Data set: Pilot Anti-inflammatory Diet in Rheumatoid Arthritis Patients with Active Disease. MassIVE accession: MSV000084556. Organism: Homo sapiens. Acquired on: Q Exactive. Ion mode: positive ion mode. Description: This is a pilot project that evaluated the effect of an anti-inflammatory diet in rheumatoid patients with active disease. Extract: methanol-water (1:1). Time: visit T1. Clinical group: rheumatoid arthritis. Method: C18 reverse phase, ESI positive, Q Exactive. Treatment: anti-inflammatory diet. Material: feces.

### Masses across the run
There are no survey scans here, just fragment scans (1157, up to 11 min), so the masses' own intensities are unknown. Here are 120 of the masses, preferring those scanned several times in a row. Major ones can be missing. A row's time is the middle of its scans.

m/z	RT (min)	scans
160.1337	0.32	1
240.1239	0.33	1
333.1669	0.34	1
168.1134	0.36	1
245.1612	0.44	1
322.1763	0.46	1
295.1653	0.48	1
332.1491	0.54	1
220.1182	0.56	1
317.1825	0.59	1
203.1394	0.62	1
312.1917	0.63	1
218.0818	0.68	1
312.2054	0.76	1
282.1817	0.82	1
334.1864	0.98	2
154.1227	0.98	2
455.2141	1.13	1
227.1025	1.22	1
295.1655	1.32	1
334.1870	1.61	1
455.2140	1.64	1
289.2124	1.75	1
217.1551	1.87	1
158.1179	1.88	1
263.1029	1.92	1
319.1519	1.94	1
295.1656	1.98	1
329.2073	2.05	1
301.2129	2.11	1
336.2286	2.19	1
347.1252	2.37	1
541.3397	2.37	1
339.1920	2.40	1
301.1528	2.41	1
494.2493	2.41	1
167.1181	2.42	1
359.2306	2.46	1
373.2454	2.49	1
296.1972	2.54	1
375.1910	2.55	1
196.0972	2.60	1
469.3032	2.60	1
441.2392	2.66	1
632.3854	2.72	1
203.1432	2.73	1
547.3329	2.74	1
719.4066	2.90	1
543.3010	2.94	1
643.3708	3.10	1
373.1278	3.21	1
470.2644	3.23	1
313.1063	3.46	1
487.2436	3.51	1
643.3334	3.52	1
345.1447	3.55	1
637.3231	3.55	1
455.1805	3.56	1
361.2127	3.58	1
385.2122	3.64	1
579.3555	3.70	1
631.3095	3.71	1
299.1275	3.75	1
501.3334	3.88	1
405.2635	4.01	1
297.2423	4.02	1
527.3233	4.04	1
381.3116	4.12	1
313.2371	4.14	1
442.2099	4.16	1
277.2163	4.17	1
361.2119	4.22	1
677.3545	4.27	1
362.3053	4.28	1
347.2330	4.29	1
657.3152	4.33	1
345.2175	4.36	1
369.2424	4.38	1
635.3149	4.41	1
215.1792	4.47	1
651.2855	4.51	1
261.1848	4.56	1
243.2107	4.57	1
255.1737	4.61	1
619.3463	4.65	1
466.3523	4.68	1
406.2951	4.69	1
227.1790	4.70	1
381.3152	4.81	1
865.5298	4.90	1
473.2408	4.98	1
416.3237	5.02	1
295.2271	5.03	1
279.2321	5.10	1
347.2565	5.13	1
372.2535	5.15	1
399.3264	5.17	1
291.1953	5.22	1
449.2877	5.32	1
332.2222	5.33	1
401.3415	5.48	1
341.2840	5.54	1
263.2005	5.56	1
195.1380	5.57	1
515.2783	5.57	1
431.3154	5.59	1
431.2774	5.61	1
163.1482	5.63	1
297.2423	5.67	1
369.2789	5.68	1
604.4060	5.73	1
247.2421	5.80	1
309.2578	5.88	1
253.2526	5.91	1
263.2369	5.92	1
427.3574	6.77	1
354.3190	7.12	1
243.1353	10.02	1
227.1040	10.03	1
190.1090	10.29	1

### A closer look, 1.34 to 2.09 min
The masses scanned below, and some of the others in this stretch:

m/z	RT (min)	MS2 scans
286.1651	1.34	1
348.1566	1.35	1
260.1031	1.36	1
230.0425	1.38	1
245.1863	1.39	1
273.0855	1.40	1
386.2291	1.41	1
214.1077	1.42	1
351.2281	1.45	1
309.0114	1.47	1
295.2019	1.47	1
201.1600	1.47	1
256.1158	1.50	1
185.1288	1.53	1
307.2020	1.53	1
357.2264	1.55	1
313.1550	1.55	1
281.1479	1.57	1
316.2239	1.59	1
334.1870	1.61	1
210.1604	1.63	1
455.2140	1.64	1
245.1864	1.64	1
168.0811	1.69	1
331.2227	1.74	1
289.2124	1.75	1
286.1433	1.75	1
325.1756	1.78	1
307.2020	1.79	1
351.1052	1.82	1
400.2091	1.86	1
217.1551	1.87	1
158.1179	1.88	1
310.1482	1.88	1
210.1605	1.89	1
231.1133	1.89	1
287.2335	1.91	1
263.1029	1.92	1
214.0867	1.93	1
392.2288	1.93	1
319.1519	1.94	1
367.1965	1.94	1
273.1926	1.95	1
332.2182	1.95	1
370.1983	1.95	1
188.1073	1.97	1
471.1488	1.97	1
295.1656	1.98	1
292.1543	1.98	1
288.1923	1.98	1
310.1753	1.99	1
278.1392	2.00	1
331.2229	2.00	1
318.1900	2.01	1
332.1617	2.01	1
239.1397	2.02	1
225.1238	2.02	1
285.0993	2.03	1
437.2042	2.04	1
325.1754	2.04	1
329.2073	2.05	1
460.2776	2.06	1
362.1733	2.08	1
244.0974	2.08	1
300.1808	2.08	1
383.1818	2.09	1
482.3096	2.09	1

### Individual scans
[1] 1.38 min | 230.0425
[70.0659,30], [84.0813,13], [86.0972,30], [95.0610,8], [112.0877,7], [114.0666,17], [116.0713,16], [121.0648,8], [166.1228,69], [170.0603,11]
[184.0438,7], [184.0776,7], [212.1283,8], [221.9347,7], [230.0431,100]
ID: Composition C10H9NNaO4+; not identified further. Another ion of the same compound would help confirm this.

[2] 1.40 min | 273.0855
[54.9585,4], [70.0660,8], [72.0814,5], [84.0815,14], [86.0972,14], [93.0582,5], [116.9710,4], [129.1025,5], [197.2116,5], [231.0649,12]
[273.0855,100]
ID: Tentative composition C12H14N2NaO4+. Another ion of the same compound would help confirm this.

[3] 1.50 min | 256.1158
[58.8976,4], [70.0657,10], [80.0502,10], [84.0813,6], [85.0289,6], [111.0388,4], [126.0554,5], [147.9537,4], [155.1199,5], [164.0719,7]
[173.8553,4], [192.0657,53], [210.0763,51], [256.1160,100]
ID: Composition C10H19NNaO5+; not identified further. Another ion of the same compound would help confirm this.

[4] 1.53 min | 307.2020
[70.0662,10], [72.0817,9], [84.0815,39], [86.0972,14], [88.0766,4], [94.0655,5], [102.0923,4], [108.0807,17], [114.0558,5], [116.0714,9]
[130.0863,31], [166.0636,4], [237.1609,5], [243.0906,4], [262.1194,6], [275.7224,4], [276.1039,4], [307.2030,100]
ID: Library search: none. Ranked ion formulas (unconfirmed): C17H27N2O3+ 0.59. If right, neutral C17H26N2O3, [M+H]+. If C17H27N2O3+: fragment formulas: 237.1609 C13H21N2O2+, 130.0863 C6H12NO2+, 116.0714 C5H10NO2+, 114.0558 C5H8NO2+, 108.0807 C7H10N+, 102.0923 C5H12NO+, 94.0655 C6H8N+, 88.0766 C4H10NO+, 86.0972 C5H12N+, 84.0815 C5H10N+, 72.0817 C4H10N+, 70.0662 C4H8N+.

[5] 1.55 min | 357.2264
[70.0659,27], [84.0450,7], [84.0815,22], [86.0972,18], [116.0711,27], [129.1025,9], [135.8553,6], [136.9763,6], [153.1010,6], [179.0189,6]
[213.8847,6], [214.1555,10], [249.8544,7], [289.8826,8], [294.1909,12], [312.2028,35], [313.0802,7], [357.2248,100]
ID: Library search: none. Formula: undetermined. Fragments with one fitting formula: 129.1025 C6H13N2O+, 116.0711 C5H10NO2+, 86.0972 C5H12N+, 84.0815 C5H10N+, 84.0450 C4H6NO+, 70.0659 C4H8N+. Commonly read as 86.0972 (leucine or isoleucine immonium), 84.0815 (lysine or pipecolate immonium), 84.0450 (glutamate or glutamine fragment), though other structures fit.

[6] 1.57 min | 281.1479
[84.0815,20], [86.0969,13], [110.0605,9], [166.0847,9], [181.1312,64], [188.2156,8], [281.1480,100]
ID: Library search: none. Formula: undetermined. Fragments with one fitting formula: 110.0605 C6H8NO+, 86.0969 C5H12N+, 84.0815 C5H10N+. Commonly read as 86.0969 (leucine or isoleucine immonium), 84.0815 (lysine or pipecolate immonium), though other structures fit.

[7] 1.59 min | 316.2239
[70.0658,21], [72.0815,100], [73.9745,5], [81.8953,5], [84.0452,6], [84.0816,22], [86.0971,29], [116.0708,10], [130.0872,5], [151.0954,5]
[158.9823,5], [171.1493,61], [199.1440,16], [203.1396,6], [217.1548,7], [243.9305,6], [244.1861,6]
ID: Tentatively CC(C)C(N)C(=O)NC(C(=O)NC(C(=O)O)C(C)C)C(C)C or a related isomer (C15H29N3O4, [M+H]+). (p = 0.69).
Peak assignments:
70.0658 C4H8N+
72.0815 C4H10N+
84.0452 C4H6NO+
84.0816 C5H10N+
86.0971 C5H12N+
116.0708 C5H10NO2+
130.0872 C6H12NO2+
171.1493 C9H19N2O+
199.1440 C10H19N2O2+
203.1396 C9H19N2O3+
217.1548 C10H21N2O3+ (C5H9NO lost)

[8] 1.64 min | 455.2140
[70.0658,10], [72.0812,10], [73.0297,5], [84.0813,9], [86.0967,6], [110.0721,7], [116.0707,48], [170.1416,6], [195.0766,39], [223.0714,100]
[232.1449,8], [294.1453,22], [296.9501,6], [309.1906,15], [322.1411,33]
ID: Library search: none. Ranked ion formulas (unconfirmed): C20H31N4O8+ 0.27. Fragments with one fitting formula: 116.0707 C5H10NO2+, 86.0967 C5H12N+, 84.0813 C5H10N+, 72.0812 C4H10N+, 70.0658 C4H8N+.

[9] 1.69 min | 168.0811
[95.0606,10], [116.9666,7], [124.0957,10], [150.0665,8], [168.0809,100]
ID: Composition C12H10N+; not identified further. May be an in-source fragment.

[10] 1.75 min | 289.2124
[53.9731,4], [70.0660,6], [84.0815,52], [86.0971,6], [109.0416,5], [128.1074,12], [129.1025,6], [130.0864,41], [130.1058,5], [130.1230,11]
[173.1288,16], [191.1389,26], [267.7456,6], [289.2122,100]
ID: C14H29N2O4+; most likely C14H28N2O4 as [M+H]+. No structure assigned. (p = 0.76).
Peak assignments:
70.0660 C4H8N+
84.0815 C5H10N+
86.0971 C5H12N+
128.1074 C7H14NO+
129.1025 C6H13N2O+
130.0864 C6H12NO2+
130.1230 C7H16NO+
173.1288 C8H17N2O2+
191.1389 C8H19N2O3+ (C6H10O lost)
289.2122 precursor

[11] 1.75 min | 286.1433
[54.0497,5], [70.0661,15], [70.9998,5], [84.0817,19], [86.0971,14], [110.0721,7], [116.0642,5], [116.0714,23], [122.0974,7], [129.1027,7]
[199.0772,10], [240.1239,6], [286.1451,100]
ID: Tentatively Piperine, O=C(C=CC=Cc1ccc2c(c1)OCO2)N1CCCCC1 (C17H19NO3, [M+H]+). A better scan would help confirm this. (p = 0.67).
Possible structures for C17H19NO3 [M+H]+ (probability):
0.67 Piperine, O=C(C=CC=Cc1ccc2c(c1)OCO2)N1CCCCC1
0.33 none of these
Peak assignments:
70.0661 C4H8N+
84.0817 C5H10N+
86.0971 C5H12N+
116.0714 C5H10NO2+
122.0974 C8H12N+
286.1451 precursor

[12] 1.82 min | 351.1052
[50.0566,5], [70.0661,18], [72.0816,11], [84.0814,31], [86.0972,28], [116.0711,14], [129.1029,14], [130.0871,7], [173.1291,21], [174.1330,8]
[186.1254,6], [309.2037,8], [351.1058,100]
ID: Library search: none. Formula: undetermined. Fragments with one fitting formula: 173.1291 C8H17N2O2+, 130.0871 C6H12NO2+, 129.1029 C6H13N2O+, 116.0711 C5H10NO2+, 86.0972 C5H12N+, 84.0814 C5H10N+, 72.0816 C4H10N+, 70.0661 C4H8N+. Commonly read as 86.0972 (leucine or isoleucine immonium), 84.0814 (lysine or pipecolate immonium), 70.0661 (proline immonium), though other structures fit.

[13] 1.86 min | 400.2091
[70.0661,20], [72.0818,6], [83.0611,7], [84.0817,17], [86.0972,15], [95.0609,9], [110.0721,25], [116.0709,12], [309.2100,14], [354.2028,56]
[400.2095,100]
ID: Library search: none. Formula: undetermined. Fragments with one fitting formula: 116.0709 C5H10NO2+, 95.0609 C5H7N2+, 86.0972 C5H12N+, 84.0817 C5H10N+, 83.0611 C4H7N2+. Commonly read as 86.0972 (leucine or isoleucine immonium), 84.0817 (lysine or pipecolate immonium), though other structures fit.

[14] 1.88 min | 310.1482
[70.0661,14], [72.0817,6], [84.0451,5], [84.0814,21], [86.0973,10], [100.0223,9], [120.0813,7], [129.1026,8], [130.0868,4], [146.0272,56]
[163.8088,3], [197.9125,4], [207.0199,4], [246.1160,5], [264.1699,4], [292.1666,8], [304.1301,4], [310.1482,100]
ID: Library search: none. Ranked ion formulas (unconfirmed): C16H24NO3S+ 0.50. Fragments with one fitting formula: 130.0868 C6H12NO2+, 129.1026 C6H13N2O+, 120.0813 C8H10N+, 86.0973 C5H12N+, 84.0814 C5H10N+, 84.0451 C4H6NO+, 72.0817 C4H10N+, 70.0661 C4H8N+. Commonly read as 86.0973 (leucine or isoleucine immonium), 84.0814 (lysine or pipecolate immonium), 70.0661 (proline immonium), though other structures fit.

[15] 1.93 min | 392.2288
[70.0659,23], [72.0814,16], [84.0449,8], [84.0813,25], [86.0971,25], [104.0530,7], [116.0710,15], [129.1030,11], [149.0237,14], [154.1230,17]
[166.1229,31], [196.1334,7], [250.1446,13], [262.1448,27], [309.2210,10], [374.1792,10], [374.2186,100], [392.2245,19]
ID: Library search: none. Ranked ion formulas (unconfirmed): C18H34NO8+ 0.71; C19H30N5O4+ 0.28. If right, neutral C18H33NO8, [M+H]+. If C18H34NO8+: assigned ions: 374.2186 C18H32NO7+, 262.1448 C15H20NO3+, 196.1334 C11H18NO2+, 166.1229 C10H16NO+, 154.1230 C9H16NO+, 149.0237 C8H5O3+, 116.0710 C5H10NO2+, 86.0971 C5H12N+, 84.0813 C5H10N+, 84.0449 C4H6NO+, 72.0814 C4H10N+, 70.0659 C4H8N+. Neutral losses: H2O to 374.2186.

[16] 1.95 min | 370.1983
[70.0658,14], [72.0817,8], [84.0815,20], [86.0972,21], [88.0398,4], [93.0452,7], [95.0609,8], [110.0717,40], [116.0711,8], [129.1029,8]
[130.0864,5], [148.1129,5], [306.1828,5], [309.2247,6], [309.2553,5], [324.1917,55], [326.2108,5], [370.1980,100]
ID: C17H28N3O6+; most likely C17H27N3O6 as [M+H]+. No structure assigned. (p = 0.80). Likely class: Carboxylic acids and derivatives.
Possible structures for C17H27N3O6 [M+H]+ (probability):
0.09 O=C(O)CCCCCCCCC(O)C(=O)NC(Cc1cnc[nH]1)C(=O)O (in silico)
0.05 O=C(O)CCCCCCCC(O)CC(=O)NC(Cc1cnc[nH]1)C(=O)O (in silico)
0.86 none of these
Peak assignments:
70.0658 C4H8N+
72.0817 C4H10N+
84.0815 C5H10N+
86.0972 C5H12N+
88.0398 C3H6NO2+
93.0452 C5H5N2+
95.0609 C5H7N2+
110.0717 C5H8N3+
116.0711 C5H10NO2+
129.1029 C6H13N2O+
130.0864 C6H12NO2+
148.1129 C10H14N+
306.1828 C16H24N3O3+ (CH2O2 + H2O lost)
324.1917 C16H26N3O4+ (CH2O2 lost)
370.1980 precursor

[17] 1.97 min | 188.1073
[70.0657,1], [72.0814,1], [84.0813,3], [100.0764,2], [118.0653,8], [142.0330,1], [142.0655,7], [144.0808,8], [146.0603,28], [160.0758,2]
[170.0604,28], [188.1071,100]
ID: Tentative composition C12H14NO+. (p = 0.81).
Peak assignments:
70.0657 C4H8N+
72.0814 C4H10N+
84.0813 C5H10N+
100.0764 C5H10NO+ (C7H4 lost)
118.0653 C8H8N+ (C4H6O lost)
142.0655 C10H8N+ (C2H6O lost)
144.0808 C10H10N+ (C2H4O lost)
146.0603 C9H8NO+ (C3H6 lost)
160.0758 C10H10NO+ (C2H4 lost)
188.1071 precursor

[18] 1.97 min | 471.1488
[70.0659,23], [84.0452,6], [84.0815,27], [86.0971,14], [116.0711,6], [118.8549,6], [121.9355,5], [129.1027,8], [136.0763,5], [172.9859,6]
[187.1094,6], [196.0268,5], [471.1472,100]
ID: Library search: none. Ranked ion formulas (unconfirmed): C20H24N4NaO8+ 0.13. Fragments with one fitting formula: 136.0763 C8H10NO+, 129.1027 C6H13N2O+, 116.0711 C5H10NO2+, 86.0971 C5H12N+, 84.0815 C5H10N+, 84.0452 C4H6NO+, 70.0659 C4H8N+. Commonly read as 136.0763 (tyrosine immonium), 86.0971 (leucine or isoleucine immonium), 84.0815 (lysine or pipecolate immonium), though other structures fit.

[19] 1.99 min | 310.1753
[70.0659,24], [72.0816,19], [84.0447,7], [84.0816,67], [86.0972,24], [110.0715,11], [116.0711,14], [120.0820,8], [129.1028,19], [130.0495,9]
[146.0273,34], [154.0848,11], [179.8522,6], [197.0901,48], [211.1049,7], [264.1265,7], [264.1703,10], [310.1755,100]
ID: C13H25N3NaO4+; most likely C13H25N3O4 as [M+Na]+. No structure assigned. (p = 0.75).
Peak assignments:
70.0659 C4H8N+
72.0816 C4H10N+
84.0447 C4H6NO+
84.0816 C5H10N+
86.0972 C5H12N+
110.0715 C5H8N3+
116.0711 C5H10NO2+
120.0820 C8H10N+
129.1028 C6H13N2O+
130.0495 C5H8NO3+
154.0848 C6H13NNaO2+
197.0901 C7H14N2NaO3+
211.1049 C8H16N2NaO3+ (C5H9NO lost)
310.1755 precursor

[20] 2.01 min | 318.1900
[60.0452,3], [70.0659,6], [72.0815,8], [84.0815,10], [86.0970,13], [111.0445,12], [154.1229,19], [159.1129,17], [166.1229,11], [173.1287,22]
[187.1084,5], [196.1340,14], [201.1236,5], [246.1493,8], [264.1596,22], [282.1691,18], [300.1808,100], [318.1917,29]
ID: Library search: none. Ranked ion formulas (unconfirmed): C15H28NO6+ 0.84. If right, neutral C15H27NO6, [M+H]+. If C15H28NO6+: assigned product ions: 300.1808 C15H26NO5+, 264.1596 C15H22NO3+, 246.1493 C15H20NO2+, 196.1340 C11H18NO2+, 166.1229 C10H16NO+, 154.1229 C9H16NO+, 111.0445 C6H7O2+, 86.0970 C5H12N+, 84.0815 C5H10N+, 72.0815 C4H10N+, 70.0659 C4H8N+. Neutral losses: H2O to 300.1808, 2 H2O to 282.1691, 3 H2O to 264.1596.

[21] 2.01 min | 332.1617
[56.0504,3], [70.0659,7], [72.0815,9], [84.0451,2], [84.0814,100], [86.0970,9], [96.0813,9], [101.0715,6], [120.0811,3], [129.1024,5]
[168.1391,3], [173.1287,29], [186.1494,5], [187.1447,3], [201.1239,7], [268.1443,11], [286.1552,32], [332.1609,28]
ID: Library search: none. Ranked ion formulas (unconfirmed): C17H22N3O4+ 0.33. Fragments with one fitting formula: 129.1024 C6H13N2O+, 101.0715 C4H9N2O+, 96.0813 C6H10N+, 86.0970 C5H12N+, 84.0814 C5H10N+, 72.0815 C4H10N+, 70.0659 C4H8N+. Commonly read as 84.0814 (lysine or pipecolate immonium), though other structures fit.

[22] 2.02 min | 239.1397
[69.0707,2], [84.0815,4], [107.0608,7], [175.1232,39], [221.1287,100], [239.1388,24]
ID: C12H19N2O3+; most likely C12H18N2O3 as [M+H]+. No structure assigned. (p = 0.96).
Peak assignments:
84.0815 C5H10N+
107.0608 C6H7N2+
175.1232 C11H15N2+ (CH2O2 + H2O lost)
221.1287 C12H17N2O2+ (H2O lost)
239.1388 precursor

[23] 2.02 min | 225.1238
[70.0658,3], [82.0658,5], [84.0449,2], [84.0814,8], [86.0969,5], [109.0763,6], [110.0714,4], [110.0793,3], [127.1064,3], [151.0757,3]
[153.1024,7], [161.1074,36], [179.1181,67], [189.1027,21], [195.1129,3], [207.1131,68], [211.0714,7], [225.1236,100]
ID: Composition C11H17N2O3+; not identified further. (p = 0.99).
Peak assignments:
70.0658 C4H8N+
82.0658 C5H8N+
84.0814 C5H10N+
86.0969 C5H12N+
109.0763 C6H9N2+
151.0757 C9H11O2+ (C2H6N2O lost)
153.1024 C8H13N2O+ (C3H4O2 lost)
161.1074 C10H13N2+ (CH2O2 + H2O lost)
179.1181 C10H15N2O+ (CH2O2 lost)
189.1027 C11H13N2O+ (2 H2O lost)
195.1129 C10H15N2O2+ (CH2O lost)
207.1131 C11H15N2O2+ (H2O lost)
225.1236 precursor

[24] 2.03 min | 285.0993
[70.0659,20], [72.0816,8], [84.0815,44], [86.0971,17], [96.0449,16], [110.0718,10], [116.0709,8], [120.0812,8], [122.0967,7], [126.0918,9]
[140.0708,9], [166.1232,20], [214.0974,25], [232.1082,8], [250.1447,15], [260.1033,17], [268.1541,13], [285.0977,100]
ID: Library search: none. Formula: undetermined. Fragments with one fitting formula: 166.1232 C10H16NO+, 126.0918 C7H12NO+, 122.0967 C8H12N+, 120.0812 C8H10N+, 116.0709 C5H10NO2+, 96.0449 C5H6NO+, 86.0971 C5H12N+, 84.0815 C5H10N+, 72.0816 C4H10N+, 70.0659 C4H8N+. Commonly read as 120.0812 (phenylalanine immonium), 86.0971 (leucine or isoleucine immonium), 84.0815 (lysine or pipecolate immonium), though other structures fit.

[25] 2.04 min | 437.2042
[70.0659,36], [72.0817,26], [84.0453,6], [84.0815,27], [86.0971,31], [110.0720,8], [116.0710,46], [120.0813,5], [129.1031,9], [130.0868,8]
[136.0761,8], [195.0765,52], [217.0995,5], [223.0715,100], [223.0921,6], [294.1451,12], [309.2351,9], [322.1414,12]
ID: Tentative composition C20H29N4O7+. This spectrum alone may not be enough to confirm it. (p = 0.60).
Peak assignments:
70.0659 C4H8N+
72.0817 C4H10N+
84.0453 C4H6NO+
84.0815 C5H10N+
86.0971 C5H12N+
110.0720 C5H8N3+
116.0710 C5H10NO2+
120.0813 C8H10N+
129.1031 C6H13N2O+
130.0868 C6H12NO2+
136.0761 C8H10NO+
195.0765 C9H11N2O3+
223.0715 C10H11N2O4+
223.0921 C7H15N2O6+
294.1451 C14H20N3O4+
322.1414 C15H20N3O5+

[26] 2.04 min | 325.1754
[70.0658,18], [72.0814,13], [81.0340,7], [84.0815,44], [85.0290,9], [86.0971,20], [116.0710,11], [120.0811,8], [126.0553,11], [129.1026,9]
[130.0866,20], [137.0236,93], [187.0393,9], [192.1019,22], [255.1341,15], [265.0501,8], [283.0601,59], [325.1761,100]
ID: Tentative composition C16H25N2O5+. (p = 0.53).
Peak assignments:
70.0658 C4H8N+
72.0814 C4H10N+
81.0340 C5H5O+
84.0815 C5H10N+
85.0290 C4H5O2+
86.0971 C5H12N+
116.0710 C5H10NO2+
120.0811 C8H10N+
126.0553 C6H8NO2+
129.1026 C6H13N2O+
130.0866 C6H12NO2+
137.0236 C7H5O3+
192.1019 C11H14NO2+
255.1341 C12H19N2O4+ (C4H6O lost)
325.1761 precursor

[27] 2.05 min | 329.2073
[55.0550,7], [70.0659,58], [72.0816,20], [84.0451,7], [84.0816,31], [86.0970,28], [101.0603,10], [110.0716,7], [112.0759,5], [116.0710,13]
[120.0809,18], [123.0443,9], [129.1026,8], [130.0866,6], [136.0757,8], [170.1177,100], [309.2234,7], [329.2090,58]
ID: C16H29N2O5+; most likely C16H28N2O5 as [M+H]+. No structure assigned. (p = 0.86). Likely class: Carboxylic acids and derivatives.
Peak assignments:
55.0550 C4H7+
70.0659 C4H8N+
72.0816 C4H10N+
84.0451 C4H6NO+
84.0816 C5H10N+
86.0970 C5H12N+
101.0603 C5H9O2+
112.0759 C6H10NO+
116.0710 C5H10NO2+
120.0809 C8H10N+
123.0443 C7H7O2+
129.1026 C6H13N2O+
130.0866 C6H12NO2+
136.0757 C8H10NO+
170.1177 C9H16NO2+
329.2090 precursor

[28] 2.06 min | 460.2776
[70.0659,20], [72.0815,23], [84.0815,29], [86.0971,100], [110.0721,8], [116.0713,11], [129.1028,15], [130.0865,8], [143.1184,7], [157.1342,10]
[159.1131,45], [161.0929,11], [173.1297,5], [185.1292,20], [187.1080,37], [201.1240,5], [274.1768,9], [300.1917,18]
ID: C20H38N5O7+; most likely C20H37N5O7 as [M+H]+. No structure assigned. (p = 0.93). Likely class: Carboxylic acids and derivatives.
Possible structures for C20H37N5O7 [M+H]+ (probability):
0.11 CCC(C)C(NC(=O)C(NC(=O)C(N)CO)C(C)C)C(=O)NC(C)C(=O)NC(C)C(=O)O (in silico)
0.89 none of these
Peak assignments:
70.0659 C4H8N+
72.0815 C4H10N+
84.0815 C5H10N+
86.0971 C5H12N+
110.0721 C5H8N3+
116.0713 C5H10NO2+
129.1028 C6H13N2O+
130.0865 C6H12NO2+
143.1184 C7H15N2O+
157.1342 C8H17N2O+
159.1131 C7H15N2O2+
161.0929 C6H13N2O3+
173.1297 C8H17N2O2+
185.1292 C9H17N2O2+
187.1080 C8H15N2O3+
201.1240 C9H17N2O3+
274.1768 C12H24N3O4+
300.1917 C14H26N3O4+

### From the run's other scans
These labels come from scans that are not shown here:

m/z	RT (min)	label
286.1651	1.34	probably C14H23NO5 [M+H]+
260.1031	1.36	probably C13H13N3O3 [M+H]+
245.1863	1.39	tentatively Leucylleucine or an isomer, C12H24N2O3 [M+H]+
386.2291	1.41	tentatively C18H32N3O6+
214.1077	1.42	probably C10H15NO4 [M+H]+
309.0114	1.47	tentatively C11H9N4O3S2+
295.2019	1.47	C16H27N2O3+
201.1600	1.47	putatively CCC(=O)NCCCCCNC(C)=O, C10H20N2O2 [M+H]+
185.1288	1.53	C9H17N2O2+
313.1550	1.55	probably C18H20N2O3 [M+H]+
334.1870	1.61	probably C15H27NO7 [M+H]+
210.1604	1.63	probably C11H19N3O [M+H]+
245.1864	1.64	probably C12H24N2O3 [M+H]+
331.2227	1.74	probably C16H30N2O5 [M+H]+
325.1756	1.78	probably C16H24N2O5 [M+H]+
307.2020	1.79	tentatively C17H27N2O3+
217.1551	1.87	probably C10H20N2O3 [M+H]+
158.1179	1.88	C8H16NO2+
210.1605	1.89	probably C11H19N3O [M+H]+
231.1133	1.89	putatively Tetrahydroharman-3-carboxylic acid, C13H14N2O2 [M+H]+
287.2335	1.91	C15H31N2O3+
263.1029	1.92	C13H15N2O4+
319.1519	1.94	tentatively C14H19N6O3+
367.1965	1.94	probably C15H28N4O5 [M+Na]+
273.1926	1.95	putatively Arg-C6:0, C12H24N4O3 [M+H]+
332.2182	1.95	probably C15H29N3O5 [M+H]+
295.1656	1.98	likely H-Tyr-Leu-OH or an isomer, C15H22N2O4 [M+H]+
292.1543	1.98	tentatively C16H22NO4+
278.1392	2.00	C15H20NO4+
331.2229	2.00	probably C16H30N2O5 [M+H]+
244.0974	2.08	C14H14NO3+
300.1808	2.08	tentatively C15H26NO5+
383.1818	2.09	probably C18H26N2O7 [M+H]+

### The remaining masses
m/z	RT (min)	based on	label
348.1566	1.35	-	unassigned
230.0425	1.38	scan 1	probably C10H9NNaO4+
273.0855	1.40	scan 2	tentatively C12H14N2NaO4+
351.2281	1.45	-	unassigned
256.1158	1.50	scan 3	probably C10H19NNaO5+
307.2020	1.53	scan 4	unassigned
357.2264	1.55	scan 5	unassigned
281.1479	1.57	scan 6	unassigned
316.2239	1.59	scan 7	tentatively CC(C)C(N)C(=O)NC(C(=O)NC(C(=O)O)C(C)C)C(C)C or an isomer, C15H29N3O4 [M+H]+
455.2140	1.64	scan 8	unassigned
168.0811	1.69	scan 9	probably C12H10N+
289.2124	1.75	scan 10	probably C14H28N2O4 [M+H]+
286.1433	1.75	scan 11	tentatively Piperine, C17H19NO3 [M+H]+
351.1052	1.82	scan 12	unassigned
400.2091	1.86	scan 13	unassigned
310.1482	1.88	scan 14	unassigned
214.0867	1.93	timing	probably [M+H-NH3]+ of the molecule that gives 231.1133 (putatively Tetrahydroharman-3-carboxylic acid)
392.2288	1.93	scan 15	unassigned
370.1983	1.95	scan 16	probably C17H27N3O6 [M+H]+
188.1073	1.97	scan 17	tentatively C12H14NO+
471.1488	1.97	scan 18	unassigned
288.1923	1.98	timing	probably [M+H]+ of the molecule that gives 310.1753 (C13H25N3O4)
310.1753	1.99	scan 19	probably C13H25N3O4 [M+Na]+
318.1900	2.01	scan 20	unassigned
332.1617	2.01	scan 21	unassigned
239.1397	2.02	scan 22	probably C12H18N2O3 [M+H]+
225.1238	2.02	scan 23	C11H17N2O3+
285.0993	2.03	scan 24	unassigned
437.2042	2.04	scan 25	tentatively C20H29N4O7+
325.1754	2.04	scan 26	tentatively C16H25N2O5+
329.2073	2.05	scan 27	probably C16H28N2O5 [M+H]+
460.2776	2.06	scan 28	probably C20H37N5O7 [M+H]+
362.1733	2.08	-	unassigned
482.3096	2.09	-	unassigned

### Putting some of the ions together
- At 1.89 min, 2 masses probably come from one molecule, putatively Tetrahydroharman-3-carboxylic acid (C13H14N2O2): 231.1133 [M+H]+ and 214.0867 [M+H-NH3]+.
- At 1.99 min, 2 masses probably come from one molecule, C13H25N3O4: 310.1753 [M+Na]+ and 288.1923 [M+H]+.